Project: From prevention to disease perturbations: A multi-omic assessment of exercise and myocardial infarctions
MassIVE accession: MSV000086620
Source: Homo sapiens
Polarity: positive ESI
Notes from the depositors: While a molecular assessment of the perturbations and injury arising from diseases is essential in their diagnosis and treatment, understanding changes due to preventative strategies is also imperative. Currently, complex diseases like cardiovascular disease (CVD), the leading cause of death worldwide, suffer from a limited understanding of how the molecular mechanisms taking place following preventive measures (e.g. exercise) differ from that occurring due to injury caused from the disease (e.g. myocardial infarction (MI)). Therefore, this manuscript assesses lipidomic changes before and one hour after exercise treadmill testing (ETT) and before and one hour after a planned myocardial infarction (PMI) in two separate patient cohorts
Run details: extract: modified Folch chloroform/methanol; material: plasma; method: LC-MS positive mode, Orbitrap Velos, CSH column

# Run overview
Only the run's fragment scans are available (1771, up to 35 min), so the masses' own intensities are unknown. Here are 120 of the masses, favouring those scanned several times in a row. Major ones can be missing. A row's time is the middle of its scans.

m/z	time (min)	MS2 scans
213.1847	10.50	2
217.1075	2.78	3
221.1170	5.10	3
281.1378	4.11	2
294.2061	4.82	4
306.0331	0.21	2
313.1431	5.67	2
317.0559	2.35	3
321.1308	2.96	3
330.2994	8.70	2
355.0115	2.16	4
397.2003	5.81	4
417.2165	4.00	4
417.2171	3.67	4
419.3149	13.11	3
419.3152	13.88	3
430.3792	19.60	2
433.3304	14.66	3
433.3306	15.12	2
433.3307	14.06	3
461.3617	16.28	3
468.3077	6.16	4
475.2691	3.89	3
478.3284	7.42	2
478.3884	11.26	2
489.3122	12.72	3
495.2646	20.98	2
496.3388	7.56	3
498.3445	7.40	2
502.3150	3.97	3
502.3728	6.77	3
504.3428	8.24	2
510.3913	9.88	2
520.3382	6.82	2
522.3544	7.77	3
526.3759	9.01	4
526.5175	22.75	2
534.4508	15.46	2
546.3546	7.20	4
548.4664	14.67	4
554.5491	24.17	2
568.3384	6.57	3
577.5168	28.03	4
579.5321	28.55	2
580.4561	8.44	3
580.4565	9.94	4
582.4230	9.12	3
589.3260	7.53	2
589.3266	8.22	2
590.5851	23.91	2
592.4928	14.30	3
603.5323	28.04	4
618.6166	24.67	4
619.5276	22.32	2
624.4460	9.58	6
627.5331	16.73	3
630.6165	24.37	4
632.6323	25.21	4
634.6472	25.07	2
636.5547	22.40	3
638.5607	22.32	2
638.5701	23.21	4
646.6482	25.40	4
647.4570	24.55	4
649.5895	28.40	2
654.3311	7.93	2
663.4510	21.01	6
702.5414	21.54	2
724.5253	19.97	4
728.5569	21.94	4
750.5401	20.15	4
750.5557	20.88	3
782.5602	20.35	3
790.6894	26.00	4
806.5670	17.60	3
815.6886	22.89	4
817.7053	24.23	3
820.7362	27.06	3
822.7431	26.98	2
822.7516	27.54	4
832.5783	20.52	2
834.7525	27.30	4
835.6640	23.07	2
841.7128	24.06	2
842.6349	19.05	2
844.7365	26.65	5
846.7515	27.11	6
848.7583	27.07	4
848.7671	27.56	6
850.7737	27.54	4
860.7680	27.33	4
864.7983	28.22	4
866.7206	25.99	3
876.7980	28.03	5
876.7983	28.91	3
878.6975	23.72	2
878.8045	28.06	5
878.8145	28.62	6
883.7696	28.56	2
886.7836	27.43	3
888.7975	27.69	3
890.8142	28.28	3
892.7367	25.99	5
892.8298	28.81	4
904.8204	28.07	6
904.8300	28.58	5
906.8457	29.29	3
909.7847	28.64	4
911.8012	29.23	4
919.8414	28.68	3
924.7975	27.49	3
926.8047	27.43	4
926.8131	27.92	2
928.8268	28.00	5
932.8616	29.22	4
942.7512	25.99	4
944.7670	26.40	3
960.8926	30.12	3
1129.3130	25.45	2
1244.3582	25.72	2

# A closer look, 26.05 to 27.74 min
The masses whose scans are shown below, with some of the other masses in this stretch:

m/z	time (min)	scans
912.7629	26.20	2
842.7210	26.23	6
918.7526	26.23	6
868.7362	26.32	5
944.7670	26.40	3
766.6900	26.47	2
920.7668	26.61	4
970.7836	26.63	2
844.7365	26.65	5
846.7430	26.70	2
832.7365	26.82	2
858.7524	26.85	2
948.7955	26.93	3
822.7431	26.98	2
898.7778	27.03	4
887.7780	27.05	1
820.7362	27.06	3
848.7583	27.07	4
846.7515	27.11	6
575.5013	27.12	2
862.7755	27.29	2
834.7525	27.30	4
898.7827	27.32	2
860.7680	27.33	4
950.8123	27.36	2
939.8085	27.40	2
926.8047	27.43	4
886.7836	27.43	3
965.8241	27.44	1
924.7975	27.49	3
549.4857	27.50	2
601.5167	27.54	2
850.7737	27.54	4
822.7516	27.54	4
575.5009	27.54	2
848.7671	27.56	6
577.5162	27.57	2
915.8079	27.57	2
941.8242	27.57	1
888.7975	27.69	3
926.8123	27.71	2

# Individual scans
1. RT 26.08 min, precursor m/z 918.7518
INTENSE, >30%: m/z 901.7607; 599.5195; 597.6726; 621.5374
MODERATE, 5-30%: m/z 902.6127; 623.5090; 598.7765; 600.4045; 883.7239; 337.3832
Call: Ion formula probably C59H100NO6+.

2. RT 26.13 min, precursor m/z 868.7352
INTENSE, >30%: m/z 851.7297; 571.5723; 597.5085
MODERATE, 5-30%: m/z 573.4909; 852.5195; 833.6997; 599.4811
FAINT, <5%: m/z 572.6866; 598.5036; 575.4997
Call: The ion is C55H98NO6+.

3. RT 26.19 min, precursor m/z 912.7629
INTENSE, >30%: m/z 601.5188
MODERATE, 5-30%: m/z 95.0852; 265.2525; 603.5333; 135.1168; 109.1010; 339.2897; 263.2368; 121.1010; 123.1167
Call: Ion formula probably C57H102NO7+.
Annotated peaks:
- 95.0852 = C7H11+
- 109.1010 = C8H13+
- 121.1010 = C9H13+
- 123.1167 = C9H15+
- 135.1168 = C10H15+
- 263.2368 = C18H31O+
- 265.2525 = C18H33O+
- 339.2897 = C21H39O3+
- 601.5188 = C39H69O4+
- 603.5333 = C39H71O4+

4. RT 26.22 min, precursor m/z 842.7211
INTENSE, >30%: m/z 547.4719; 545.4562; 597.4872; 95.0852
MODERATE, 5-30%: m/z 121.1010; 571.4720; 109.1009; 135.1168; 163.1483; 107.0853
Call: Level 3: TG 50:5 | C53H92O6 | [M+NH4]+.
Annotated peaks:
- 95.0852 = C7H11+
- 107.0853 = C8H11+
- 109.1009 = C8H13+
- 121.1010 = C9H13+
- 135.1168 = C10H15+
- 163.1483 = C12H19+
- 545.4562 = C35H61O4+
- 547.4719 = C35H63O4+
- 571.4720 = C37H63O4+
- 597.4872 = C39H65O4+

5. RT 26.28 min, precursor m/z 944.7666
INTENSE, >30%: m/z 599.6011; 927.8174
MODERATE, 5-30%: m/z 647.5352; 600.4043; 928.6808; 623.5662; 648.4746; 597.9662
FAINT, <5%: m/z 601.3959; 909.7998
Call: Ion formula probably C61H102NO6+. Confidence 0.70.
Annotated peaks:
- 599.6011 = C41H77NO+•

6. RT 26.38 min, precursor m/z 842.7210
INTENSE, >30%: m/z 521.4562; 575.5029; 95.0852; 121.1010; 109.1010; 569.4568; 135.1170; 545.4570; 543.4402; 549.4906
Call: The ion is C53H96NO6+. Confidence 1.00. Class: Glycerolipids.
Annotated peaks:
- 95.0852 = C7H11+
- 109.1010 = C8H13+
- 121.1010 = C9H13+
- 135.1170 = C10H15+
- 521.4562 = C33H61O4+
- 543.4402 = C35H59O4+
- 545.4570 = C35H61O4+
- 549.4906 = C38H63NO+•
- 569.4568 = C37H61O4+
- 575.5029 = C37H67O4+

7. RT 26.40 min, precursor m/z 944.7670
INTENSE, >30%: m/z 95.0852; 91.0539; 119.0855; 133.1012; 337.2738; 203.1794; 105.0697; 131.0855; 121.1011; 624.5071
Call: Lipid: TG 58:10 (C61H98O6, [M+NH4]+).
Annotated peaks:
- 91.0539 = C7H7+
- 95.0852 = C7H11+
- 105.0697 = C8H9+
- 119.0855 = C9H11+
- 121.1011 = C9H13+
- 131.0855 = C10H11+
- 133.1012 = C10H13+
- 203.1794 = C15H23+
- 337.2738 = C21H37O3+

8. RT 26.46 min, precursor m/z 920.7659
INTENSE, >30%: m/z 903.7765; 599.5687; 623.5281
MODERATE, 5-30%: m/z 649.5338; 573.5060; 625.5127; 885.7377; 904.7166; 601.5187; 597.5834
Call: Ion formula probably C59H102NO6+. A better scan would help confirm this.

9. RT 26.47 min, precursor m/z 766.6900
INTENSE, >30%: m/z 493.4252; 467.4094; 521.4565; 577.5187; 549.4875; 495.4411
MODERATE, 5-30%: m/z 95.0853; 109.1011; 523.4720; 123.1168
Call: Lipid: TG 44:1 (C47H88O6, [M+NH4]+). Sum composition; the individual chains are not resolved.
Annotated peaks:
- 95.0853 = C7H11+
- 109.1011 = C8H13+
- 123.1168 = C9H15+
- 467.4094 = C29H55O4+
- 493.4252 = C31H57O4+
- 495.4411 = C31H59O4+
- 521.4565 = C33H61O4+
- 523.4720 = C33H63O4+
- 549.4875 = C35H65O4+
- 577.5187 = C37H69O4+ (C10H23NO2 lost)

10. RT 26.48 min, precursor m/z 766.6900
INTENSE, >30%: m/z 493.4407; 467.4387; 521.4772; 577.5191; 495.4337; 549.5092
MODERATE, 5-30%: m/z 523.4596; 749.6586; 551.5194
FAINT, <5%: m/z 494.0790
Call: Ion formula probably C47H92NO6+. A better scan would help confirm this. Some main peaks are unassigned, so the spectrum may be mixed.

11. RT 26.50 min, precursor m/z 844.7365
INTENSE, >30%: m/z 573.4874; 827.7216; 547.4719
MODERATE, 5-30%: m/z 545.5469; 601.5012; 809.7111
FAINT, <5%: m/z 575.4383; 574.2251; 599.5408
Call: triacylglycerol; TG 50:4; C53H94O6; [M+NH4]+.
Annotated peaks:
- 547.4719 = C35H63O4+
- 573.4874 = C37H65O4+

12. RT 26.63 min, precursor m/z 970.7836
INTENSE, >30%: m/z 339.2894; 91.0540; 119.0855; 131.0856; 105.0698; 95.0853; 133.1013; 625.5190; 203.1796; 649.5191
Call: triacylglycerol; TG 60:11; C63H100O6; [M+NH4]+.
Annotated peaks:
- 91.0540 = C7H7+
- 95.0853 = C7H11+
- 105.0698 = C8H9+
- 119.0855 = C9H11+
- 131.0856 = C10H11+
- 133.1013 = C10H13+
- 203.1796 = C15H23+
- 339.2894 = C21H39O3+
- 625.5190 = C41H69O4+
- 649.5191 = C43H69O4+

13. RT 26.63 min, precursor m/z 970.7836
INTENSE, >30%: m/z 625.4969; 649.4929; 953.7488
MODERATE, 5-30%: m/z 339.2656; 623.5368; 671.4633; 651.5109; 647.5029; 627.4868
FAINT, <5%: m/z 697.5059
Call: Ion formula probably C63H104NO6+. A better scan would help confirm this.

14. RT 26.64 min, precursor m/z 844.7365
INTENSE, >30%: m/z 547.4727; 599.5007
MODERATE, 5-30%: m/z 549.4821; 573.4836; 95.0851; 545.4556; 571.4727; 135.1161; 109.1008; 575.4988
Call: Level 3: TG 50:4 | C53H94O6 | [M+NH4]+.
Annotated peaks:
- 95.0851 = C7H11+
- 109.1008 = C8H13+
- 135.1161 = C10H15+
- 545.4556 = C35H61O4+
- 547.4727 = C35H63O4+
- 571.4727 = C37H63O4+
- 599.5007 = C39H67O4+

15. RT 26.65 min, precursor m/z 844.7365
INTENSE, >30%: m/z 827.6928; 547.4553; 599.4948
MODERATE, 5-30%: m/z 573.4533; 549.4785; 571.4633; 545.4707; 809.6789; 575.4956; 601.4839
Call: The ion is C53H98NO6+. A better scan would help confirm this.

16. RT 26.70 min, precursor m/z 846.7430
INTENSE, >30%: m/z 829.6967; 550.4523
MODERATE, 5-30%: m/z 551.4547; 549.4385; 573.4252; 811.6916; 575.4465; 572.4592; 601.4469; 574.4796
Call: Ion formula probably C53H98NO6+. The selected precursor is its M+2 isotope peak.

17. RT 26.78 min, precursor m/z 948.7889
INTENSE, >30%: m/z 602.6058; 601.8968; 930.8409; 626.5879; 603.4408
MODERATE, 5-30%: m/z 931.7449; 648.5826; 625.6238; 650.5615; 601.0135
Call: Ion formula probably C61H104NO6+. The selected precursor is its M+2 isotope peak.

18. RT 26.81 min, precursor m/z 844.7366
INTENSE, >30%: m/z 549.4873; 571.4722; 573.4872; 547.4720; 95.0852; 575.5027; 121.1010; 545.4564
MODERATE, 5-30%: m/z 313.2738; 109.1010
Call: triacylglycerol; TG 50:4; C53H94O6; [M+NH4]+.
Annotated peaks:
- 95.0852 = C7H11+
- 109.1010 = C8H13+
- 121.1010 = C9H13+
- 313.2738 = C19H37O3+
- 545.4564 = C35H61O4+
- 547.4720 = C35H63O4+
- 549.4873 = C35H65O4+
- 571.4722 = C37H63O4+
- 573.4872 = C37H65O4+
- 575.5027 = C37H67O4+

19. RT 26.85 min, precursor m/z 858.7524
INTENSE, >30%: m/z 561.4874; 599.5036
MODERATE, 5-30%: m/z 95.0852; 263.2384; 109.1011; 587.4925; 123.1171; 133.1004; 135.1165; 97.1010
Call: [M+NH4]+ of TG 51:4, C54H96O6 (rule-based lipid annotation).
Annotated peaks:
- 95.0852 = C7H11+
- 97.1010 = C7H13+
- 109.1011 = C8H13+
- 123.1171 = C9H15+
- 133.1004 = C10H13+
- 135.1165 = C10H15+
- 561.4874 = C36H65O4+
- 599.5036 = C39H67O4+

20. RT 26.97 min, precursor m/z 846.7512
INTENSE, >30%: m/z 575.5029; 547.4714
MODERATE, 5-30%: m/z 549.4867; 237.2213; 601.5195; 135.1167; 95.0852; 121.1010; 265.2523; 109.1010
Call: Level 3: TG 50:3 | C53H96O6 | [M+NH4]+.
Annotated peaks:
- 95.0852 = C7H11+
- 109.1010 = C8H13+
- 121.1010 = C9H13+
- 135.1167 = C10H15+
- 237.2213 = C16H29O+
- 265.2523 = C18H33O+
- 547.4714 = C35H63O4+
- 549.4867 = C35H65O4+
- 575.5029 = C37H67O4+
- 601.5195 = C39H69O4+

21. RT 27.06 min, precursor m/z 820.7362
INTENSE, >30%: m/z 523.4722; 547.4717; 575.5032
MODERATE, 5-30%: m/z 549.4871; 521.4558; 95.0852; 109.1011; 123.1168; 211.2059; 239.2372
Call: triacylglycerol; TG 48:2; C51H94O6; [M+NH4]+.
Annotated peaks:
- 95.0852 = C7H11+
- 109.1011 = C8H13+
- 123.1168 = C9H15+
- 211.2059 = C14H27O+
- 239.2372 = C16H31O+
- 521.4558 = C33H61O4+
- 523.4722 = C33H63O4+
- 547.4717 = C35H63O4+
- 549.4871 = C35H65O4+
- 575.5032 = C37H67O4+

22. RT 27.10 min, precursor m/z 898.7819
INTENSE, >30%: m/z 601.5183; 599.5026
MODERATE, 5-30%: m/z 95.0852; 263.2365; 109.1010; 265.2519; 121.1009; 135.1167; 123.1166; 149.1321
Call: [M+NH4]+ of TG 54:5, C57H100O6 (rule-based lipid annotation).
Annotated peaks:
- 95.0852 = C7H11+
- 109.1010 = C8H13+
- 121.1009 = C9H13+
- 123.1166 = C9H15+
- 135.1167 = C10H15+
- 149.1321 = C11H17+
- 263.2365 = C18H31O+
- 265.2519 = C18H33O+
- 599.5026 = C39H67O4+
- 601.5183 = C39H69O4+

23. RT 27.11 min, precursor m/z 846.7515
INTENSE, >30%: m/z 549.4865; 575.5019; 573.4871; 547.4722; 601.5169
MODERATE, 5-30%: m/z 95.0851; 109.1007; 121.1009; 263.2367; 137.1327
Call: triacylglycerol; TG 50:3; C53H96O6; [M+NH4]+.
Annotated peaks:
- 95.0851 = C7H11+
- 109.1007 = C8H13+
- 121.1009 = C9H13+
- 137.1327 = C10H17+
- 263.2367 = C18H31O+
- 547.4722 = C35H63O4+
- 549.4865 = C35H65O4+
- 573.4871 = C37H65O4+
- 575.5019 = C37H67O4+
- 601.5169 = C39H69O4+

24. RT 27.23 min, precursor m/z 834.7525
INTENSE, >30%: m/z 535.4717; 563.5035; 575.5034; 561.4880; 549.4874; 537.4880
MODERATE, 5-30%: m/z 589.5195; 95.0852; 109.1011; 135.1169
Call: Lipid: TG 49:2 (C52H96O6, [M+NH4]+).
Annotated peaks:
- 95.0852 = C7H11+
- 109.1011 = C8H13+
- 135.1169 = C10H15+
- 535.4717 = C34H63O4+
- 537.4880 = C34H65O4+
- 549.4874 = C35H65O4+
- 561.4880 = C36H65O4+
- 563.5035 = C36H67O4+
- 575.5034 = C37H67O4+
- 589.5195 = C38H69O4+

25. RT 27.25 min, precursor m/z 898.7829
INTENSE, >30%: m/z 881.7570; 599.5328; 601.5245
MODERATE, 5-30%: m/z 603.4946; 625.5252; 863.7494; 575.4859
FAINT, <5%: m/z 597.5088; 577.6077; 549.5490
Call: C57H104NO6+; most likely C57H100O6 as [M+NH4]+. No structure assigned. Confidence 0.92. Class: Glycerolipids.
Annotated peaks:
- 863.7494 = C57H99O5+ (H2O + NH3 lost)
- 881.7570 = C57H101O6+ (NH3 lost)

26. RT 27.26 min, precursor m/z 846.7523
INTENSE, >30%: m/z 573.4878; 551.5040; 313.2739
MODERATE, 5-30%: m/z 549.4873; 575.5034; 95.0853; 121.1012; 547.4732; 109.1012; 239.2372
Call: [M+NH4]+ of TG 50:3, C53H96O6 (rule-based lipid annotation).
Annotated peaks:
- 95.0853 = C7H11+
- 109.1012 = C8H13+
- 121.1012 = C9H13+
- 239.2372 = C16H31O+
- 313.2739 = C19H37O3+
- 547.4732 = C35H63O4+
- 549.4873 = C35H65O4+
- 551.5040 = C35H67O4+
- 573.4878 = C37H65O4+
- 575.5034 = C37H67O4+

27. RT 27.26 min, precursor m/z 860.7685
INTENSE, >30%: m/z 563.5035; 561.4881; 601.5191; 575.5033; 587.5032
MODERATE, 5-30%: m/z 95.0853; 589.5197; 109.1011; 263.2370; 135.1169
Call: triacylglycerol; TG 51:3; C54H98O6; [M+NH4]+.
Annotated peaks:
- 95.0853 = C7H11+
- 109.1011 = C8H13+
- 135.1169 = C10H15+
- 263.2370 = C18H31O+
- 561.4881 = C36H65O4+
- 563.5035 = C36H67O4+
- 575.5033 = C37H67O4+
- 587.5032 = C38H67O4+
- 589.5197 = C38H69O4+
- 601.5191 = C39H69O4+

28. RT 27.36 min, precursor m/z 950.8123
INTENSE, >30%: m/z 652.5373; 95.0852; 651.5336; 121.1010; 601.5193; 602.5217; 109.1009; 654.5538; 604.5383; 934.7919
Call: Lipid: TG 58:7 (C61H104O6, [M+NH4]+). Only the total of carbons and double bonds is known.
Annotated peaks:
- 95.0852 = C7H11+
- 109.1009 = C8H13+
- 121.1010 = C9H13+
- 601.5193 = C39H69O4+
- 651.5336 = C43H71O4+

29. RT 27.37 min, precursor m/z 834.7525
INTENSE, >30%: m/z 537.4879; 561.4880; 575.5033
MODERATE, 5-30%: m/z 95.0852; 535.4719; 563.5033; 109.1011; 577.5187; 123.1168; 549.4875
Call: [M+NH4]+ of TG 49:2, C52H96O6 (rule-based lipid annotation). Sum composition; the individual chains are not resolved.
Annotated peaks:
- 95.0852 = C7H11+
- 109.1011 = C8H13+
- 123.1168 = C9H15+
- 535.4719 = C34H63O4+
- 537.4879 = C34H65O4+
- 549.4875 = C35H65O4+
- 561.4880 = C36H65O4+
- 563.5033 = C36H67O4+
- 575.5033 = C37H67O4+
- 577.5187 = C37H69O4+

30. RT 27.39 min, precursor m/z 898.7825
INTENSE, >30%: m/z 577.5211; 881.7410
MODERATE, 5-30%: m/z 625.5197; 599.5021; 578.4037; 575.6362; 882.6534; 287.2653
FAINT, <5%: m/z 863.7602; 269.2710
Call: The ion is C57H104NO6+. Confidence 0.98. Class: Glycerolipids.
Annotated peaks:
- 577.5211 = C40H67NO+•
- 599.5021 = C39H67O4+
- 625.5197 = C41H69O4+

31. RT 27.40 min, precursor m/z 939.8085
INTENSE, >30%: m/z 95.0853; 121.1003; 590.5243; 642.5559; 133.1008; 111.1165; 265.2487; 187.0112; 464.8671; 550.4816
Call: The ion is C59H107N2O6+. Another ion of the same compound would help confirm this. Confidence 0.94.
Annotated peaks:
- 95.0853 = C7H11+
- 111.1165 = C8H15+
- 121.1003 = C9H13+
- 133.1008 = C10H13+
- 187.0112 = C6H5NO6+•
- 550.4816 = C34H64NO4+

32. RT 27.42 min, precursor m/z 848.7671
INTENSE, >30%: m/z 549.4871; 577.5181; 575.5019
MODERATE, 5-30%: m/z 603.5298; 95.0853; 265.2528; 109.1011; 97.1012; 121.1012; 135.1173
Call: Level 3: TG 50:2 | C53H98O6 | [M+NH4]+.
Annotated peaks:
- 95.0853 = C7H11+
- 97.1012 = C7H13+
- 109.1011 = C8H13+
- 121.1012 = C9H13+
- 135.1173 = C10H15+
- 265.2528 = C18H33O+
- 549.4871 = C35H65O4+
- 575.5019 = C37H67O4+
- 577.5181 = C37H69O4+

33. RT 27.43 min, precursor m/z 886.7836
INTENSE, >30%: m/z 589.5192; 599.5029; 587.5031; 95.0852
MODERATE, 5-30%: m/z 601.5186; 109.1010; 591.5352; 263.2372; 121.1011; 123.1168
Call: triacylglycerol; TG 53:4; C56H100O6; [M+NH4]+.
Annotated peaks:
- 95.0852 = C7H11+
- 109.1010 = C8H13+
- 121.1011 = C9H13+
- 123.1168 = C9H15+
- 263.2372 = C18H31O+
- 587.5031 = C38H67O4+
- 589.5192 = C38H69O4+
- 591.5352 = C38H71O4+
- 599.5029 = C39H67O4+
- 601.5186 = C39H69O4+

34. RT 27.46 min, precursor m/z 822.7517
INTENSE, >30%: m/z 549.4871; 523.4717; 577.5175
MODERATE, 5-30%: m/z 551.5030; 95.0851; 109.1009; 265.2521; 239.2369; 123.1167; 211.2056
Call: [M+NH4]+ of TG 48:1, C51H96O6 (rule-based lipid annotation).
Annotated peaks:
- 95.0851 = C7H11+
- 109.1009 = C8H13+
- 123.1167 = C9H15+
- 211.2056 = C14H27O+
- 239.2369 = C16H31O+
- 265.2521 = C18H33O+
- 523.4717 = C33H63O4+
- 549.4871 = C35H65O4+
- 551.5030 = C35H67O4+
- 577.5175 = C37H69O4+

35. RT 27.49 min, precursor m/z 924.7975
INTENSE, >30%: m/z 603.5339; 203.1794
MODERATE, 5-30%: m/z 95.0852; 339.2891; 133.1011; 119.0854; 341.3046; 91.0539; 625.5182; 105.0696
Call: triacylglycerol; TG 56:6; C59H102O6; [M+NH4]+.
Annotated peaks:
- 91.0539 = C7H7+
- 95.0852 = C7H11+
- 105.0696 = C8H9+
- 119.0854 = C9H11+
- 133.1011 = C10H13+
- 203.1794 = C15H23+
- 339.2891 = C21H39O3+
- 341.3046 = C21H41O3+
- 603.5339 = C39H71O4+
- 625.5182 = C41H69O4+

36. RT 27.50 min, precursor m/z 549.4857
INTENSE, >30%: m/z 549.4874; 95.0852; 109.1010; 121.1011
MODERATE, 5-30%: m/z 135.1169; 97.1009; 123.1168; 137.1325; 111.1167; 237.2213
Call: The ion is C35H65O4+. Confidence 0.99. Class: Glycerolipids.
Annotated peaks:
- 95.0852 = C7H11+
- 97.1009 = C7H13+
- 109.1010 = C8H13+
- 111.1167 = C8H15+
- 121.1011 = C9H13+
- 123.1168 = C9H15+
- 135.1169 = C10H15+
- 137.1325 = C10H17+
- 237.2213 = C16H29O+
- 549.4874 = precursor

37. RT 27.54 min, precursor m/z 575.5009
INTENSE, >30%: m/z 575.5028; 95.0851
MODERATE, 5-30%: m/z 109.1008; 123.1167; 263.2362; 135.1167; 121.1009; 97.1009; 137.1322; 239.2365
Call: C37H67O4+; most likely C37H68O5 as [M+H-H2O]+. No structure assigned. Confidence 0.94. Class: Glycerolipids.
Annotated peaks:
- 95.0851 = C7H11+
- 97.1009 = C7H13+
- 109.1008 = C8H13+
- 121.1009 = C9H13+
- 123.1167 = C9H15+
- 135.1167 = C10H15+
- 137.1322 = C10H17+
- 239.2365 = C16H31O+
- 263.2362 = C18H31O+
- 575.5028 = precursor

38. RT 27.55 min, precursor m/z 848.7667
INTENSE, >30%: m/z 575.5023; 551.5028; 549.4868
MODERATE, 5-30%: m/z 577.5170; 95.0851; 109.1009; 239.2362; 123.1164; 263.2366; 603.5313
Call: Lipid: TG 50:2 (C53H98O6, [M+NH4]+).
Annotated peaks:
- 95.0851 = C7H11+
- 109.1009 = C8H13+
- 123.1164 = C9H15+
- 239.2362 = C16H31O+
- 263.2366 = C18H31O+
- 549.4868 = C35H65O4+
- 551.5028 = C35H67O4+
- 575.5023 = C37H67O4+
- 577.5170 = C37H69O4+

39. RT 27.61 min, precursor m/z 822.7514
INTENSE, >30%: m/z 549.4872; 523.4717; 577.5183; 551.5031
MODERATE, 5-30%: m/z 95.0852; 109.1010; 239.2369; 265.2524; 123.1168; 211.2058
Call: Lipid: TG 48:1 (C51H96O6, [M+NH4]+).
Annotated peaks:
- 95.0852 = C7H11+
- 109.1010 = C8H13+
- 123.1168 = C9H15+
- 211.2058 = C14H27O+
- 239.2369 = C16H31O+
- 265.2524 = C18H33O+
- 523.4717 = C33H63O4+
- 549.4872 = C35H65O4+
- 551.5031 = C35H67O4+
- 577.5183 = C37H69O4+

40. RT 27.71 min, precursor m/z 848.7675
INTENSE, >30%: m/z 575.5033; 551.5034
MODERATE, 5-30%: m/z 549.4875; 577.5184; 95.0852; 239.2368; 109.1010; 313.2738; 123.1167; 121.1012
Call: Level 3: TG 50:2 | C53H98O6 | [M+NH4]+.
Annotated peaks:
- 95.0852 = C7H11+
- 109.1010 = C8H13+
- 121.1012 = C9H13+
- 123.1167 = C9H15+
- 239.2368 = C16H31O+
- 313.2738 = C19H37O3+
- 549.4875 = C35H65O4+
- 551.5034 = C35H67O4+
- 575.5033 = C37H67O4+
- 577.5184 = C37H69O4+

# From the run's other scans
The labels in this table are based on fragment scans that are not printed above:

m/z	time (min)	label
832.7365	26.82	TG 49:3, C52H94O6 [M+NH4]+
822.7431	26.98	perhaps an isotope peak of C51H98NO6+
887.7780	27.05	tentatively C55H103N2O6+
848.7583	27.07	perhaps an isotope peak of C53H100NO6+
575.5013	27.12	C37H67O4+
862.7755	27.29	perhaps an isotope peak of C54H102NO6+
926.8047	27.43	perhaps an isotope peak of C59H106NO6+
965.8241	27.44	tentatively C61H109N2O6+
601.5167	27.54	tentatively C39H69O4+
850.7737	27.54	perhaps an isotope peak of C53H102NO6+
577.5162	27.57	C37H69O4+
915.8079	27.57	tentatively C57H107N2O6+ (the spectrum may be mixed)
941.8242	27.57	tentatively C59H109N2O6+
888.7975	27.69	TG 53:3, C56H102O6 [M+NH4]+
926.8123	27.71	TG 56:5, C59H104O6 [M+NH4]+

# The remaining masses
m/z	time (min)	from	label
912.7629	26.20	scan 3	tentatively C57H102NO7+
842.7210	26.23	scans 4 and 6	TG 50:5, C53H92O6 [M+NH4]+
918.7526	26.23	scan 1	tentatively C59H100NO6+
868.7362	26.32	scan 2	probably C55H98NO6+
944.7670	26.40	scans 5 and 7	TG 58:10, C61H98O6 [M+NH4]+
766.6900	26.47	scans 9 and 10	TG 44:1, C47H88O6 [M+NH4]+
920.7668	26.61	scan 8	tentatively C59H102NO6+
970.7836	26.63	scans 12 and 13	TG 60:11, C63H100O6 [M+NH4]+
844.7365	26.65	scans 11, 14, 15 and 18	TG 50:4, C53H94O6 [M+NH4]+
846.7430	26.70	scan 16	perhaps an isotope peak of C53H98NO6+
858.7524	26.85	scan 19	TG 51:4, C54H96O6 [M+NH4]+
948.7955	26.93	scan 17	perhaps an isotope peak of C61H104NO6+
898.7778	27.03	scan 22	TG 54:5, C57H100O6 [M+NH4]+
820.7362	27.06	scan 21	TG 48:2, C51H94O6 [M+NH4]+
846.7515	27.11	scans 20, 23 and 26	TG 50:3, C53H96O6 [M+NH4]+
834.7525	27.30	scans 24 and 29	TG 49:2, C52H96O6 [M+NH4]+
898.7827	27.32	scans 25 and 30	probably C57H100O6 [M+NH4]+
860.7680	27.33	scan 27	TG 51:3, C54H98O6 [M+NH4]+
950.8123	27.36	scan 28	TG 58:7, C61H104O6 [M+NH4]+
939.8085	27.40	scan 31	probably C59H107N2O6+
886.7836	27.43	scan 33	TG 53:4, C56H100O6 [M+NH4]+
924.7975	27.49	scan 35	TG 56:6, C59H102O6 [M+NH4]+
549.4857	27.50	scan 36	C35H65O4+
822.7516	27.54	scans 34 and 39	TG 48:1, C51H96O6 [M+NH4]+
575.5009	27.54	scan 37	probably C37H68O5 [M+H-H2O]+
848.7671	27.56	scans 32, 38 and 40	TG 50:2, C53H98O6 [M+NH4]+